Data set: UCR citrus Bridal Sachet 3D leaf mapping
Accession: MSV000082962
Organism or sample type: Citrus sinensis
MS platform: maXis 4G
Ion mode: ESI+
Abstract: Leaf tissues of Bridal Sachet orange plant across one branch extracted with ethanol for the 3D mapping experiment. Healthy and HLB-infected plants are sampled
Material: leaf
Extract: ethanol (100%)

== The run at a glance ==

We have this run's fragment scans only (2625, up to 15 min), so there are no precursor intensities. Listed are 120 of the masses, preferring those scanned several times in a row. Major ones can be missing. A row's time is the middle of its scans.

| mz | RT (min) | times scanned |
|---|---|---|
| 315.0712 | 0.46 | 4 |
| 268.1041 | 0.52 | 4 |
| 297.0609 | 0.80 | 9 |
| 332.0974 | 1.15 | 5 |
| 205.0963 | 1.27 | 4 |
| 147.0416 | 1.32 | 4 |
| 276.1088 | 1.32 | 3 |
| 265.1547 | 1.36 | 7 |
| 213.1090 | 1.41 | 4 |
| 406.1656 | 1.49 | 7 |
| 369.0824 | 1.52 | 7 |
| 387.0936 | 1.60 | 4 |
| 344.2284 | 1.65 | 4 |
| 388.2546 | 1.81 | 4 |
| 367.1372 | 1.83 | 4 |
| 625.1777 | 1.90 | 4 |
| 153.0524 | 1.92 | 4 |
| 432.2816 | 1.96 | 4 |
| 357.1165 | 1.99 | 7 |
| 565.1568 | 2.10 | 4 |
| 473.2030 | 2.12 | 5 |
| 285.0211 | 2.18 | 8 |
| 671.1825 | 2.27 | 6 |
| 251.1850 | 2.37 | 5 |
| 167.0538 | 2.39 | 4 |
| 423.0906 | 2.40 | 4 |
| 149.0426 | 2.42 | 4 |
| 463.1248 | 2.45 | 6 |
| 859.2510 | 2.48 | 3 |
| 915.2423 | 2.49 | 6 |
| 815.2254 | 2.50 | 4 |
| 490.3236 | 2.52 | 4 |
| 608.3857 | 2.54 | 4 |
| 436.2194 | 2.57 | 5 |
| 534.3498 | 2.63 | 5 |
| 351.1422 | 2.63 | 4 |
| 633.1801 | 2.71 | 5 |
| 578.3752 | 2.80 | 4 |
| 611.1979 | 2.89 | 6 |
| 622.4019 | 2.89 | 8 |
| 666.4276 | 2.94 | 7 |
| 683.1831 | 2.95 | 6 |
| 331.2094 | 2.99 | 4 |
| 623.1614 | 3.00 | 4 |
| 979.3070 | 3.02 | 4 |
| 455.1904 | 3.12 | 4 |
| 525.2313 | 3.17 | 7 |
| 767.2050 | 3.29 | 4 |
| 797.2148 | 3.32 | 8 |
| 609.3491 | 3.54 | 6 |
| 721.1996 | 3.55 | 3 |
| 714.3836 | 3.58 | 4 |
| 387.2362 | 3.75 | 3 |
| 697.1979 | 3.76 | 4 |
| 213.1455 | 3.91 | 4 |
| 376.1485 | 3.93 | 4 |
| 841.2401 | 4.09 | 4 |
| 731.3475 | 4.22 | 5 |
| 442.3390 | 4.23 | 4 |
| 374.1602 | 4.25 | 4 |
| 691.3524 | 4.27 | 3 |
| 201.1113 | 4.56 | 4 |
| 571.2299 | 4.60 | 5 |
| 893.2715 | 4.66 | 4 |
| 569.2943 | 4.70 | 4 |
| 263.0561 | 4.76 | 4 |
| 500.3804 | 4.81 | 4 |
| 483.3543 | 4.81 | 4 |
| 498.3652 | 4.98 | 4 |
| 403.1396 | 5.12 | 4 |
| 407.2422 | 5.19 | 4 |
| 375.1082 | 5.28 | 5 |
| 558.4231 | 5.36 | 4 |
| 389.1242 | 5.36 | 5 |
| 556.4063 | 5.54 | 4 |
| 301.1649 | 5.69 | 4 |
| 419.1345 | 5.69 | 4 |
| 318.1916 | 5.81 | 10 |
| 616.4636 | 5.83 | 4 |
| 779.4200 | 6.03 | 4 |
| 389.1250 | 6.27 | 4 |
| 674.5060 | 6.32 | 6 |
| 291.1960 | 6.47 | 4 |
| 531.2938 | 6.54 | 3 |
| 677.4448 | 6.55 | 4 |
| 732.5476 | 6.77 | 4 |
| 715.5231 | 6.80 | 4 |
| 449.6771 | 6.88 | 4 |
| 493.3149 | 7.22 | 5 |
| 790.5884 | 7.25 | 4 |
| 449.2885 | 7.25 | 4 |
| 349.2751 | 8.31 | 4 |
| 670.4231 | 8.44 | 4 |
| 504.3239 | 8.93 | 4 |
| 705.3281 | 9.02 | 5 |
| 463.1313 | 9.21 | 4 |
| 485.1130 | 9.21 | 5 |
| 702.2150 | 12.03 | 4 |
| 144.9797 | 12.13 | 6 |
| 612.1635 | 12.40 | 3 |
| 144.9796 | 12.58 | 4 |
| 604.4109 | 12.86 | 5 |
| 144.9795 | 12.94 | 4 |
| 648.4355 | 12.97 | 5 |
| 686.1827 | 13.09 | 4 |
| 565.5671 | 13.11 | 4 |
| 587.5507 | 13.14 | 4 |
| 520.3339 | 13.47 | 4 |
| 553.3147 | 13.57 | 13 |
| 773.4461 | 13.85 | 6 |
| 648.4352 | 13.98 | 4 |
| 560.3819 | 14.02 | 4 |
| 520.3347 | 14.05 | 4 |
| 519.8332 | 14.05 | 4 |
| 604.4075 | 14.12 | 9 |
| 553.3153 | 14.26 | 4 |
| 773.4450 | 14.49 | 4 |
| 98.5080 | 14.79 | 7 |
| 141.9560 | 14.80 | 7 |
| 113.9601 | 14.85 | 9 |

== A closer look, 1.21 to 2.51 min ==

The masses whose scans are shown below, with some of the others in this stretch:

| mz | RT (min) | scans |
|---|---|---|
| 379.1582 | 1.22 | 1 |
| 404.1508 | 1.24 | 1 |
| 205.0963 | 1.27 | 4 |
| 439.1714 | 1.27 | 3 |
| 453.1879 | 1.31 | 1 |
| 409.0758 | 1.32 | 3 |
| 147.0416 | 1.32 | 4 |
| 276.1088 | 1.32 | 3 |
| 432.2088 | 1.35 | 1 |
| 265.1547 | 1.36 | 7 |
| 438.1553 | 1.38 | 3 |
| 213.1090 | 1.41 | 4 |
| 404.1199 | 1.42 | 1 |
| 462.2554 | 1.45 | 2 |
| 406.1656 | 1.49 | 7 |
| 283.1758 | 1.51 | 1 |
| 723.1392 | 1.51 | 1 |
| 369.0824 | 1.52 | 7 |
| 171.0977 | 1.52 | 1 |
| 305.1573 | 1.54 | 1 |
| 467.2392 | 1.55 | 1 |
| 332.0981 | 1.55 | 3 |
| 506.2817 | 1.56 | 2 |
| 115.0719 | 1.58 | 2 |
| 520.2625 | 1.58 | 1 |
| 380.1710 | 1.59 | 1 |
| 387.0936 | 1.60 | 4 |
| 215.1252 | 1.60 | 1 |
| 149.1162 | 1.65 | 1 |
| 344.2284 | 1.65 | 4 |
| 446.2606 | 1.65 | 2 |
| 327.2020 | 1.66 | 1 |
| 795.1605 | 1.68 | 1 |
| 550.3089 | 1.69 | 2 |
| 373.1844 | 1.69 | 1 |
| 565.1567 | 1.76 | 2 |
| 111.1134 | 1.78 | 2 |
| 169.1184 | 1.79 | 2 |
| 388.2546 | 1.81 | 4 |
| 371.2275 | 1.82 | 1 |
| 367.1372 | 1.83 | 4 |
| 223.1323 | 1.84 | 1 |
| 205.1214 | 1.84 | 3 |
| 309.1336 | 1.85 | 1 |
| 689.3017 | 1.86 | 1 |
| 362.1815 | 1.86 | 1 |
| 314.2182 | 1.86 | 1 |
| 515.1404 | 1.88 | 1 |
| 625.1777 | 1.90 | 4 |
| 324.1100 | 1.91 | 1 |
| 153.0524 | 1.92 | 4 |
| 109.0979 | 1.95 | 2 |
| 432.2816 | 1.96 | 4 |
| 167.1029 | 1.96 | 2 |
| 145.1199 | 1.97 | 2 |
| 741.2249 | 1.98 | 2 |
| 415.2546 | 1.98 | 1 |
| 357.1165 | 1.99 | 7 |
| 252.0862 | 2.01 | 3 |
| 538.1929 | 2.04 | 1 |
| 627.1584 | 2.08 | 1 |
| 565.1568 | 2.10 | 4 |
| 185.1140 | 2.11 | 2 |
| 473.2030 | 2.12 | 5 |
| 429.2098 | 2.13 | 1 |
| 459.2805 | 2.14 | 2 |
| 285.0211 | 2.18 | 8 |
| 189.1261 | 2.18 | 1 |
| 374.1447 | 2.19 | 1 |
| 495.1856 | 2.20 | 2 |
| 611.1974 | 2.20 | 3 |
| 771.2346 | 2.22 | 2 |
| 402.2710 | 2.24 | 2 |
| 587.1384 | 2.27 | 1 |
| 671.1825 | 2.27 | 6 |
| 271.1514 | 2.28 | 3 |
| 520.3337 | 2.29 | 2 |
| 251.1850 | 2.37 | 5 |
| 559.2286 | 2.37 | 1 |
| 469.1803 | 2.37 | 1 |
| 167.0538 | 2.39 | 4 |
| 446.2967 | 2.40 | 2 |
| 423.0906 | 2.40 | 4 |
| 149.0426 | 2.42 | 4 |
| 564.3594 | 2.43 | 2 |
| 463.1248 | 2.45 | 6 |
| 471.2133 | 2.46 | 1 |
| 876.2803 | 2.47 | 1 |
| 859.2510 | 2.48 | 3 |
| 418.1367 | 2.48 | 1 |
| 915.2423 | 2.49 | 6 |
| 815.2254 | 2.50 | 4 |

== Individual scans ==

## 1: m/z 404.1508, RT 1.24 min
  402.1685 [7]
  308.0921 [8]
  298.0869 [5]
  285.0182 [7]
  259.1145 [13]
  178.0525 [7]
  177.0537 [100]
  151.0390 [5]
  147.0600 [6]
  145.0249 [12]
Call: Ion C15H27NNaO10+, likely [M+Na]+ of C15H27NO10; structure open. This ion alone may not settle the call. Confidence 0.80.
Peaks:
308.0921: C9H19NNaO9+ loss of C6H8O
298.0869: C11H17NNaO7+
177.0537: C10H9O3+
151.0390: C8H7O3+

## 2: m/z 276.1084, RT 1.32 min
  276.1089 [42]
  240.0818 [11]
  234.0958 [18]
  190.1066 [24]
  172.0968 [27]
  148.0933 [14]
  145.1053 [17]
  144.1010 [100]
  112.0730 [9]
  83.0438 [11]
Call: Tentative composition C11H18NO7+. Confidence 0.71.
Peaks:
276.1089: C11H18NO7+ (precursor)
234.0958: C9H16NO6+ loss of C2H2O
190.1066: C8H16NO4+ loss of C3H2O3
172.0968: C8H14NO3+
144.1010: C7H14NO2+

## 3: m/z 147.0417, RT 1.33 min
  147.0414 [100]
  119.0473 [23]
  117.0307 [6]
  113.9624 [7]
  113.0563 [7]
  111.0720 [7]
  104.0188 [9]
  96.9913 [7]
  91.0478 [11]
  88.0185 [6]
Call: Tentative composition C7H8NaO2+. This scan alone may not settle the call.

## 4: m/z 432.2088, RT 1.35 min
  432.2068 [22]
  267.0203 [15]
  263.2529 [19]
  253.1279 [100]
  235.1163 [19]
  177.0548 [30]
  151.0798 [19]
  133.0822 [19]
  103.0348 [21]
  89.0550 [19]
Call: Ion formula C16H34NO12+; adduct and structure open. This scan alone may not settle the call.

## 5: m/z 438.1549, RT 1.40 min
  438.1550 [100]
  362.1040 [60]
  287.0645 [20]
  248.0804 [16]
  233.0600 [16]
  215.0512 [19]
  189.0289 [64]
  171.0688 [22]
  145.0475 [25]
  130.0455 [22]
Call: Ranked ion formulas (unconfirmed): C22H25NNaO7+, score 0.13. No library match.

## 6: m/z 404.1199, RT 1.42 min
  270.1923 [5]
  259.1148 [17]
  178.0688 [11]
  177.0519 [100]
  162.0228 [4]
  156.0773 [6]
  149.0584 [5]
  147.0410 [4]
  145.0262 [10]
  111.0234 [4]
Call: Ion formula C16H22NO11+; adduct and structure open. This ion alone may not settle the call. Some main peaks are unassigned, so the spectrum may be mixed.

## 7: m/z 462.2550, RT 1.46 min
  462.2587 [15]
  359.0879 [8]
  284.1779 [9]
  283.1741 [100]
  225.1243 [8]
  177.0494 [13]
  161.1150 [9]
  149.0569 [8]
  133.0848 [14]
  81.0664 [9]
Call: Ion C18H40NO12+, likely [M+NH4]+ of C18H36O12; structure open. This scan alone may not settle the call. Confidence 0.92.
Peaks:
283.1741: C12H27O7+
133.0848: C6H13O3+
Chance of each structure for C18H36O12 [M+NH4]+:
OCCOCCOCCOCCOCCOCCOC1OC(CO)C(O)C(O)C1O (in silico) 18%
not listed 82%

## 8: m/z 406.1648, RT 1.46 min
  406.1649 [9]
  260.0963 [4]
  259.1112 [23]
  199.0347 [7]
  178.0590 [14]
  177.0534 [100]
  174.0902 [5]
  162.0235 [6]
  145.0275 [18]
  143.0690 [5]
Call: Ion formula C24H24NO5+; adduct and structure open. This scan alone may not settle the call. Confidence 0.91.
Peaks:
406.1649: C24H24NO5+ (precursor)
259.1112: C19H15O+
177.0534: C10H9O3+
174.0902: C11H12NO+
145.0275: C9H5O2+
143.0690: C7H11O3+

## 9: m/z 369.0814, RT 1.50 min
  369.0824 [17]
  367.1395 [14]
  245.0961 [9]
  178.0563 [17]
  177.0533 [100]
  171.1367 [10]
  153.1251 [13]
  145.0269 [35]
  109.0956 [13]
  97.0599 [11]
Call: Tentative composition C16H17O10+. Confidence 0.59.
Peaks:
369.0824: C16H17O10+ (precursor)
177.0533: C10H9O3+
145.0269: C9H5O2+

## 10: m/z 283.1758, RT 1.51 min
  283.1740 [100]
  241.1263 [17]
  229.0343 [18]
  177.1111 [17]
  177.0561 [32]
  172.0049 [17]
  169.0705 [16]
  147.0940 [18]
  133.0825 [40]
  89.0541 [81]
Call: Tentative composition C12H27O7+. This scan alone may not settle the call. Some main peaks are unassigned, so the spectrum may be mixed.

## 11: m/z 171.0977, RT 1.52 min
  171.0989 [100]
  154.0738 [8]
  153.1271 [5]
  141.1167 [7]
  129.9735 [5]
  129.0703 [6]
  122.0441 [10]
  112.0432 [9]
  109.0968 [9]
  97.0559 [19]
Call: Tentative composition C7H16NaO3+. This ion alone may not settle the call.

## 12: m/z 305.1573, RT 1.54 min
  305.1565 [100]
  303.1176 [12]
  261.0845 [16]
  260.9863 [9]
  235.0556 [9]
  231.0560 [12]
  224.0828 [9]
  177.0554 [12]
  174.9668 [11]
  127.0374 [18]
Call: Tentative composition C12H26NaO7+. This ion alone may not settle the call.

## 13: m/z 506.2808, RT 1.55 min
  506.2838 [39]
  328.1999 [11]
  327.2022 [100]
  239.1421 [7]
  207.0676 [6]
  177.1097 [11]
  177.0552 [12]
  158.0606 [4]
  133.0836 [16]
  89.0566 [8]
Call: Ion C20H44NO13+, likely [M+NH4]+ of C20H40O13; structure open. This scan alone may not settle the call. Confidence 0.87.
Peaks:
506.2838: C20H44NO13+ (precursor)
327.2022: C14H31O8+
239.1421: C17H19O+
177.0552: C10H9O3+
158.0606: C10H8NO+
Chance of each structure for C20H40O13 [M+NH4]+:
OCCOCCOCCOCCOCCOCCOCCOC1OC(CO)C(O)C(O)C1O (in silico) 16%
not listed 84%

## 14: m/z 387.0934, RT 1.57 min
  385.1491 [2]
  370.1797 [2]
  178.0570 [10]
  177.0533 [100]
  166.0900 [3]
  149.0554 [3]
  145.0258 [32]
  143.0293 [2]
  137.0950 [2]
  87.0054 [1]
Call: Ion C16H19O11+, likely [M+H]+ of C16H18O11; structure open. This scan alone may not settle the call. Confidence 0.92.
Peaks:
177.0533: C10H9O3+
Chance of each structure for C16H18O11 [M+H]+:
O-Feruloylgalactaric acid, COc1cc(C=CC(=O)OC(C(=O)O)C(O)C(O)C(O)C(=O)O)ccc1O 26%
not listed 74%

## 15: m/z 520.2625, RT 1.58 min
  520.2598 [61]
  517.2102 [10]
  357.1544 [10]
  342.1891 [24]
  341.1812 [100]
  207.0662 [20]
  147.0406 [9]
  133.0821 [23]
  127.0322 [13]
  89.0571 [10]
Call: Tentative composition C20H42NO14+. This scan alone may not settle the call. Confidence 0.73.
Peaks:
520.2598: C20H42NO14+ (precursor)
357.1544: C17H25O8+
342.1891: C17H28NO6+
341.1812: C14H29O9+
207.0662: C11H11O4+

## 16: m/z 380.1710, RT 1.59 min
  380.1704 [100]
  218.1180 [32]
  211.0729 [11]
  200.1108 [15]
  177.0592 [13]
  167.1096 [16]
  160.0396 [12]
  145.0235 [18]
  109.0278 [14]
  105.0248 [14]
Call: Losses from the precursor: C6H10O5 to 218.1180. Formula: undetermined. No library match.

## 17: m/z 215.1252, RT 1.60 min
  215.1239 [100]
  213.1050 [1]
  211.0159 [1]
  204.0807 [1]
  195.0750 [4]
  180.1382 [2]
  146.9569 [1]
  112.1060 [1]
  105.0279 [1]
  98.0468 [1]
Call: Ion formula C9H20NaO4+; adduct and structure open. This ion alone may not settle the call.

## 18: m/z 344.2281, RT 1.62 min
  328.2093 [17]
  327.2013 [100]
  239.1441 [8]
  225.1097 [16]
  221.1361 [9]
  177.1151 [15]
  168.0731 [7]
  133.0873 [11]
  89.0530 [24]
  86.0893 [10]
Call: Likely heptaethylene glycol, OCCOCCOCCOCCOCCOCCOCCO (C14H30O8, [M+NH4]+). This scan alone may not settle the call. Confidence 0.89.
Peaks:
327.2013: C14H31O8+ loss of NH3
Chance of each structure for C14H30O8 [M+NH4]+:
heptaethylene glycol, OCCOCCOCCOCCOCCOCCOCCO 89%
not listed 11%

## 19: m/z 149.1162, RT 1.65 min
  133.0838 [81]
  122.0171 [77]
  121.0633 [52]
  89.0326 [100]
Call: Tentative composition C7H17O3+. This scan alone may not settle the call.

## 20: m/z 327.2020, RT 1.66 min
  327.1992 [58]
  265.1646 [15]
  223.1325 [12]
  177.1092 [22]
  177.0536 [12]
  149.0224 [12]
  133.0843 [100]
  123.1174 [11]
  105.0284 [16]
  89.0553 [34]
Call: Comes out with scan 18, and the two masses fit one molecule, C14H30O8, as [M+NH4]+ there and [M+H]+ here. [M+H]+ of C14H30O8; best candidate, uncertain: heptaethylene glycol, OCCOCCOCCOCCOCCOCCOCCO. Confidence 0.58.
Peaks:
327.1992: C14H31O8+ (precursor)
265.1646: C12H25O6+ loss of C2H6O2
223.1325: C13H19O3+
133.0843: C6H13O3+
123.1174: C9H15+
Chance of each structure for C14H30O8 [M+H]+:
heptaethylene glycol, OCCOCCOCCOCCOCCOCCOCCO 58%
not listed 42%

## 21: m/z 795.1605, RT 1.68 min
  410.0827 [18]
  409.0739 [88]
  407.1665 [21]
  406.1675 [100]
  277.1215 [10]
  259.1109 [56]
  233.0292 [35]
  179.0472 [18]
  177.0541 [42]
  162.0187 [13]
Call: Elutes with scan 14, and together they fit one molecule, C16H18O11, as [M+H]+ there and [2M+Na]+ here. [2M+Na]+ of C16H18O11; best candidate, uncertain: O-Feruloylgalactaric acid, COc1cc(C=CC(=O)OC(C(=O)O)C(O)C(O)C(O)C(=O)O)ccc1O. This ion alone may not settle the call. Confidence 0.64.
Peaks:
233.0292: C8H9O8+
177.0541: C10H9O3+

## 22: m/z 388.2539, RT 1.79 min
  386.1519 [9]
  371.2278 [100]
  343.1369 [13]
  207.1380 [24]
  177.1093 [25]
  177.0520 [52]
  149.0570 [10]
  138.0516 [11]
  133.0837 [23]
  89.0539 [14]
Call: Tentative composition C16H38NO9+. This ion alone may not settle the call. Confidence 0.83.
Peaks:
371.2278: C16H35O9+ loss of NH3
207.1380: C13H19O2+

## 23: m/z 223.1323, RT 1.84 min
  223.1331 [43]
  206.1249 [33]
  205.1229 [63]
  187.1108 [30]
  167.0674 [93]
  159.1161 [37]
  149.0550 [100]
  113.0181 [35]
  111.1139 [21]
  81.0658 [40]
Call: Ion formula C13H19O3+; adduct and structure open. This scan alone may not settle the call. Some main peaks are unassigned, so the spectrum may be mixed.

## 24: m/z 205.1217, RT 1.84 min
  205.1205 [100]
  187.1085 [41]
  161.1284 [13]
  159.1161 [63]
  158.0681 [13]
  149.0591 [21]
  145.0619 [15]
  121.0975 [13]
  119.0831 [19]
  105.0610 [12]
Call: Ion formula C13H17O2+; adduct and structure open.

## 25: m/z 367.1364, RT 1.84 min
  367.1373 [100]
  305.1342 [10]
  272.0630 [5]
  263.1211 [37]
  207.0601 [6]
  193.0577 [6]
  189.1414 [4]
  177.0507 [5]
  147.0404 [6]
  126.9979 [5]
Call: Tentative composition C16H24NaO8+. This scan alone may not settle the call.

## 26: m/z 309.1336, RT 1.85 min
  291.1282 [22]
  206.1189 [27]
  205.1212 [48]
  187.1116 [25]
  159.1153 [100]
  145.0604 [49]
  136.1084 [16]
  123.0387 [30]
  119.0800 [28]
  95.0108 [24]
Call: Tentative composition C16H21O6+. Some main peaks are unassigned, so the spectrum may be mixed.

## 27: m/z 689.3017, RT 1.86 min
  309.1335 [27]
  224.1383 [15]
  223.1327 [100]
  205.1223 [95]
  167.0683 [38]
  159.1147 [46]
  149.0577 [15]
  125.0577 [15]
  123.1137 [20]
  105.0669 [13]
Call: Tentative composition C32H49O16+. Confidence 0.62.
Peaks:
309.1335: C16H21O6+
223.1327: C13H19O3+
205.1223: C13H17O2+
167.0683: C9H11O3+
159.1147: C12H15+
149.0577: C9H9O2+
125.0577: C7H9O2+

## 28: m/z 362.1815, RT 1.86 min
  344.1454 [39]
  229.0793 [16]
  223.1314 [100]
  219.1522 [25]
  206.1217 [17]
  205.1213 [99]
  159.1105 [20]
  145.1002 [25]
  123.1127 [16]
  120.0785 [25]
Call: Ion formula C16H28NO8+; adduct and structure open. This scan alone may not settle the call.

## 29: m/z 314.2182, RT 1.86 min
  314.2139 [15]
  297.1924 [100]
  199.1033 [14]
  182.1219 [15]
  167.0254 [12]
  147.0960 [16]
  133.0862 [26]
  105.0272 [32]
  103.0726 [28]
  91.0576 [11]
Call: Tentative composition C13H32NO7+. This scan alone may not settle the call.

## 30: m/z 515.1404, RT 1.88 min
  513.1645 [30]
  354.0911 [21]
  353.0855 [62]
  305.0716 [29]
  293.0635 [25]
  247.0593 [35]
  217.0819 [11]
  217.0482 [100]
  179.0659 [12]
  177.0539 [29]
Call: Ion formula C22H27O14+; adduct and structure open. This scan alone may not settle the call. Confidence 0.91.
Peaks:
353.0855: C16H17O9+
305.0716: C8H17O12+
293.0635: C14H13O7+
247.0593: C13H11O5+
217.0482: C12H9O4+
177.0539: C10H9O3+

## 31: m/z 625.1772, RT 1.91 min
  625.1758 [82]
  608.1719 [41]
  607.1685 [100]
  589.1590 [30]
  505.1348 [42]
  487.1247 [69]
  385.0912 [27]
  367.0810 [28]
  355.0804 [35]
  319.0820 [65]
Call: Ion formula C28H33O16+; adduct and structure open. This scan alone may not settle the call. Confidence 0.96.
Peaks:
625.1758: C28H33O16+ (precursor)
607.1685: C28H31O15+ loss of H2O
505.1348: C24H25O12+
385.0912: C20H17O8+
367.0810: C20H15O7+
355.0804: C19H15O7+
319.0820: C16H15O7+

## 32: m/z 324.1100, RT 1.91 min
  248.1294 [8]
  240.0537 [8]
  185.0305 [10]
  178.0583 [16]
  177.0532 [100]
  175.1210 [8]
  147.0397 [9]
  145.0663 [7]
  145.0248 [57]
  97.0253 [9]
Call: Ion C15H18NO7+, likely [M+H]+ of C15H17NO7; structure open. This scan alone may not settle the call. Confidence 0.92.
Peaks:
177.0532: C10H9O3+
Chance of each structure for C15H17NO7 [M+H]+:
COc1cc(C=CC(=O)NC(CCC(=O)O)C(=O)O)ccc1O 42%
not listed 58%

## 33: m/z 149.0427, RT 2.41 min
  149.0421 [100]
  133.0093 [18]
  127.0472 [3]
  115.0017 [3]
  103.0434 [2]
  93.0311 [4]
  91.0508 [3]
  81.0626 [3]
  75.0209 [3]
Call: Ion formula C4H6N4NaO+; adduct and structure open. This scan alone may not settle the call.

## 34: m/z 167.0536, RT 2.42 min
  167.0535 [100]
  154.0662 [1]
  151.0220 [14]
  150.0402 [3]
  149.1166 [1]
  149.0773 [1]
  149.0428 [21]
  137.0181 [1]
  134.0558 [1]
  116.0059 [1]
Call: Tentative composition C5H11O6+. This scan alone may not settle the call. Confidence 0.79.
Peaks:
167.0535: C5H11O6+ (precursor)
151.0220: C4H7O6+ loss of CH4
149.0428: C5H9O5+ loss of H2O

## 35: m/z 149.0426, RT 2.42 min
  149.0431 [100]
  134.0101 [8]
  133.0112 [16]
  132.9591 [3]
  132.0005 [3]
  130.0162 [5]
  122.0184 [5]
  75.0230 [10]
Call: Tentative composition C4H6N4NaO+. This scan alone may not settle the call.

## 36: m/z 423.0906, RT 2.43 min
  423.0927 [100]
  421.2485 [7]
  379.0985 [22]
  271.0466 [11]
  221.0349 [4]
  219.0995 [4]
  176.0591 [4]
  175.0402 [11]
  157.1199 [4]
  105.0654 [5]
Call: Tentative composition C17H20NaO11+. This scan alone may not settle the call.

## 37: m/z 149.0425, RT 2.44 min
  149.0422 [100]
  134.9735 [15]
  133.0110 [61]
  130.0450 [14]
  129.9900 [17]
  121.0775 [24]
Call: Tentative composition C4H6N4NaO+. This scan alone may not settle the call.

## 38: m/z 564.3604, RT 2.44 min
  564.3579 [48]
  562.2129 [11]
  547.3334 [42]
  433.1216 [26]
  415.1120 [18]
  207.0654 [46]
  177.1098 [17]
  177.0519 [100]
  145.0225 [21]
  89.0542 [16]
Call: Tentative composition C24H54NO13+. This scan alone may not settle the call.

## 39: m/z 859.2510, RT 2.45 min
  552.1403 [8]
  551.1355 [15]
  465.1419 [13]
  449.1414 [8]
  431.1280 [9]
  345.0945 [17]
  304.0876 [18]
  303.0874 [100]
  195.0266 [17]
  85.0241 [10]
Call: Ion C37H47O23+, likely [M+H]+ of C37H46O23; structure open. Confidence 0.89.
Peaks:
551.1355: C25H27O14+
449.1414: C22H25O10+
345.0945: C18H17O7+
303.0874: C16H15O6+
195.0266: C9H7O5+

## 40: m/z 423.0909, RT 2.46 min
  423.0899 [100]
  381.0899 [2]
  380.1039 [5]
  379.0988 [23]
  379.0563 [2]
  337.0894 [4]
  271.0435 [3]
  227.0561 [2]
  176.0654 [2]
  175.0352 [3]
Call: Tentative composition C17H20NaO11+. This scan alone may not settle the call. Confidence 0.80.
Peaks:
423.0899: C17H20NaO11+ (precursor)
379.0988: C16H20NaO9+ loss of CO2
227.0561: C10H11O6+
175.0352: C8H8NaO3+

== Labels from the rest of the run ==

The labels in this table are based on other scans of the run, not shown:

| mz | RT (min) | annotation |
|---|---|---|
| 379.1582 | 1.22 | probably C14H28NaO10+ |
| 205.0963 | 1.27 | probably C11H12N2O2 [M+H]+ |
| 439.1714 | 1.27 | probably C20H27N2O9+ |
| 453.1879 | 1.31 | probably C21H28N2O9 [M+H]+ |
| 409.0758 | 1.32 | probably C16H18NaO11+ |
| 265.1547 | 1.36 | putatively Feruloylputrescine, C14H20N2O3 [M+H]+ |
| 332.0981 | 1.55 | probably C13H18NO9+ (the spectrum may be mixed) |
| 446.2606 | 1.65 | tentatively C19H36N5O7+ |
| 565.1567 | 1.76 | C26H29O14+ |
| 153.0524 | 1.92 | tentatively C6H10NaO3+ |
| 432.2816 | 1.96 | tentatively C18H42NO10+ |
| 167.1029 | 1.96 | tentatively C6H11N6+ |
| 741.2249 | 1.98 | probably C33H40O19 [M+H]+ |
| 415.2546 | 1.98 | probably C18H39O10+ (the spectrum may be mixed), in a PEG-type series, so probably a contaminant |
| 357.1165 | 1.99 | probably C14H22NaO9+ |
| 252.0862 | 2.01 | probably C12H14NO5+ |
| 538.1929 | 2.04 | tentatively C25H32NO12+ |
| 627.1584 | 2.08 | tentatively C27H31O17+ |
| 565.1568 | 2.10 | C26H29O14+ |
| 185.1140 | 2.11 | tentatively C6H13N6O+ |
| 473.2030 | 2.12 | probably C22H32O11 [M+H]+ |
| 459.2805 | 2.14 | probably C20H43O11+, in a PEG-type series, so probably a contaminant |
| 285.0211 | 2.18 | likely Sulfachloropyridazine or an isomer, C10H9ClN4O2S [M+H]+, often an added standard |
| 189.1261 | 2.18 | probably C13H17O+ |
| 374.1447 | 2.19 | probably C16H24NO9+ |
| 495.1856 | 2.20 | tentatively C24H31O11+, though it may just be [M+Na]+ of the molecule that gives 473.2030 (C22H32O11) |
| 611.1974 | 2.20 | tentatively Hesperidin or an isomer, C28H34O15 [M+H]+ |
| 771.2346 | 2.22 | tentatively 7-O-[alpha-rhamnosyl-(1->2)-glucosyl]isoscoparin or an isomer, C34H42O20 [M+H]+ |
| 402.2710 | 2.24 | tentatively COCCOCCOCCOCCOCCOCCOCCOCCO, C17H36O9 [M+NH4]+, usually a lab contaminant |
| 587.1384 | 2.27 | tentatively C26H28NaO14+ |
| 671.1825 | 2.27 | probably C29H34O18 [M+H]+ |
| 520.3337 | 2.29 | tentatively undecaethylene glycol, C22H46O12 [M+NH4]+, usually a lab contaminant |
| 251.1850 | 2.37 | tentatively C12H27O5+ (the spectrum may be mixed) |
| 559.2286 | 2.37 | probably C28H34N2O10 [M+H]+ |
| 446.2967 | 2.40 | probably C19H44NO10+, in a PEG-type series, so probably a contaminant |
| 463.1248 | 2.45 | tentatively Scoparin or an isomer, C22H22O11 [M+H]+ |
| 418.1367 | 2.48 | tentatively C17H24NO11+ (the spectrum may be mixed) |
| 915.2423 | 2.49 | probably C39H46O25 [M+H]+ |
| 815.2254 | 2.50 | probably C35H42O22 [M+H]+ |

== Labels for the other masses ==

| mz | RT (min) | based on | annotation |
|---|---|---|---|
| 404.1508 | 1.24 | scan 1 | probably C15H27NO10 [M+Na]+ |
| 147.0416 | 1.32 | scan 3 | tentatively C7H8NaO2+ |
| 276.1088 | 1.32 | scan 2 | tentatively C11H18NO7+ |
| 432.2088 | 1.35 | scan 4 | probably C16H34NO12+ |
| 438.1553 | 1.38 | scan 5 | unlabelled |
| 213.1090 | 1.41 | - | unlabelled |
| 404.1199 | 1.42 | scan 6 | probably C16H22NO11+ (the spectrum may be mixed) |
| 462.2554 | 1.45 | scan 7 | probably C18H36O12 [M+NH4]+ |
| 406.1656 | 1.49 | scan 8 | probably C24H24NO5+ |
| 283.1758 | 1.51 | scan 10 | tentatively C12H27O7+ (the spectrum may be mixed), in a PEG-type series, so probably a contaminant |
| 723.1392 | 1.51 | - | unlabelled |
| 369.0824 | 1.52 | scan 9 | tentatively C16H17O10+ |
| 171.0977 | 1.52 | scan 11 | tentatively C7H16NaO3+ |
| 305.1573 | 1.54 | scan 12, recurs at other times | tentatively C12H26NaO7+ (perhaps background, or a peak's tail) |
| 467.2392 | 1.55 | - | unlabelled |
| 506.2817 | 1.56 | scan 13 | probably C20H40O13 [M+NH4]+ |
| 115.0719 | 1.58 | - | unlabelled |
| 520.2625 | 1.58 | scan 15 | tentatively C20H42NO14+ |
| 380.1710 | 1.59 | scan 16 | unlabelled |
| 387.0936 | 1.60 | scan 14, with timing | probably [M+H]+ of the molecule that gives 795.1605 (tentatively O-Feruloylgalactaric acid) |
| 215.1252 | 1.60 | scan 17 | probably C9H20NaO4+ |
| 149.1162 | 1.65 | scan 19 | tentatively C7H17O3+ |
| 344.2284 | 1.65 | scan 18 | likely heptaethylene glycol, C14H30O8 [M+NH4]+, usually a lab contaminant |
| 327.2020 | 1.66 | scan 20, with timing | probably [M+H]+ of the molecule that gives 344.2284 (likely heptaethylene glycol), usually a lab contaminant |
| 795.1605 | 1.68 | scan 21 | tentatively O-Feruloylgalactaric acid, C16H18O11 [2M+Na]+ |
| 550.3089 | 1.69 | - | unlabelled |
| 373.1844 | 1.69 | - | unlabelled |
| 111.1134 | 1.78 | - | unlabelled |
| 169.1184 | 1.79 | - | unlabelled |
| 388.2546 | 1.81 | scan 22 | tentatively C16H38NO9+ |
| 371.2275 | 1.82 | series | likely a PEG-type polymer or detergent, in a series with steps of C2H4O |
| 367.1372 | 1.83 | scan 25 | tentatively C16H24NaO8+ |
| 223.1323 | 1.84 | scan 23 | probably C13H19O3+ (the spectrum may be mixed) |
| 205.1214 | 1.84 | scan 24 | probably C13H17O2+ |
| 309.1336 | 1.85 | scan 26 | tentatively C16H21O6+ (the spectrum may be mixed) |
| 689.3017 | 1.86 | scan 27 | tentatively C32H49O16+ |
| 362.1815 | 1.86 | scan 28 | probably C16H28NO8+ |
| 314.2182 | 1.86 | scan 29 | tentatively C13H32NO7+ |
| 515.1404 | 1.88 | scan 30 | probably C22H27O14+ |
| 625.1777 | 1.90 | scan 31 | probably C28H33O16+ |
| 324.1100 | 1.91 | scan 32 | probably C15H17NO7 [M+H]+ |
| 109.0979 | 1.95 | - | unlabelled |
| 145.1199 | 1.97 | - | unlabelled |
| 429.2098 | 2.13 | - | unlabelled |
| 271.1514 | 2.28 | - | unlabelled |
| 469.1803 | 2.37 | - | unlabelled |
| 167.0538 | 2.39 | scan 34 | tentatively C5H11O6+ |
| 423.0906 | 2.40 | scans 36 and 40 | tentatively C17H20NaO11+ |
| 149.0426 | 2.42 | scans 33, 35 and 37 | probably C4H6N4NaO+ |
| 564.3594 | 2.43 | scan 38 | tentatively C24H54NO13+, in a PEG-type series, so probably a contaminant |
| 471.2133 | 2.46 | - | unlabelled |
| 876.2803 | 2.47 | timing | probably [M+NH4]+ of the molecule that gives 859.2510 (C37H46O23) |
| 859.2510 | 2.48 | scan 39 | probably C37H46O23 [M+H]+ |

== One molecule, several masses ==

- At 1.65 min, 2 masses probably come from one molecule, likely heptaethylene glycol (C14H30O8), usually a lab contaminant: 344.2284 [M+NH4]+ and 327.2020 [M+H]+.
- At 1.68 min, 2 masses probably come from one molecule, tentatively O-Feruloylgalactaric acid (C16H18O11): 795.1605 [2M+Na]+ and 387.0936 [M+H]+.
- At 2.48 min, 2 masses probably come from one molecule, C37H46O23: 859.2510 [M+H]+ and 876.2803 [M+NH4]+.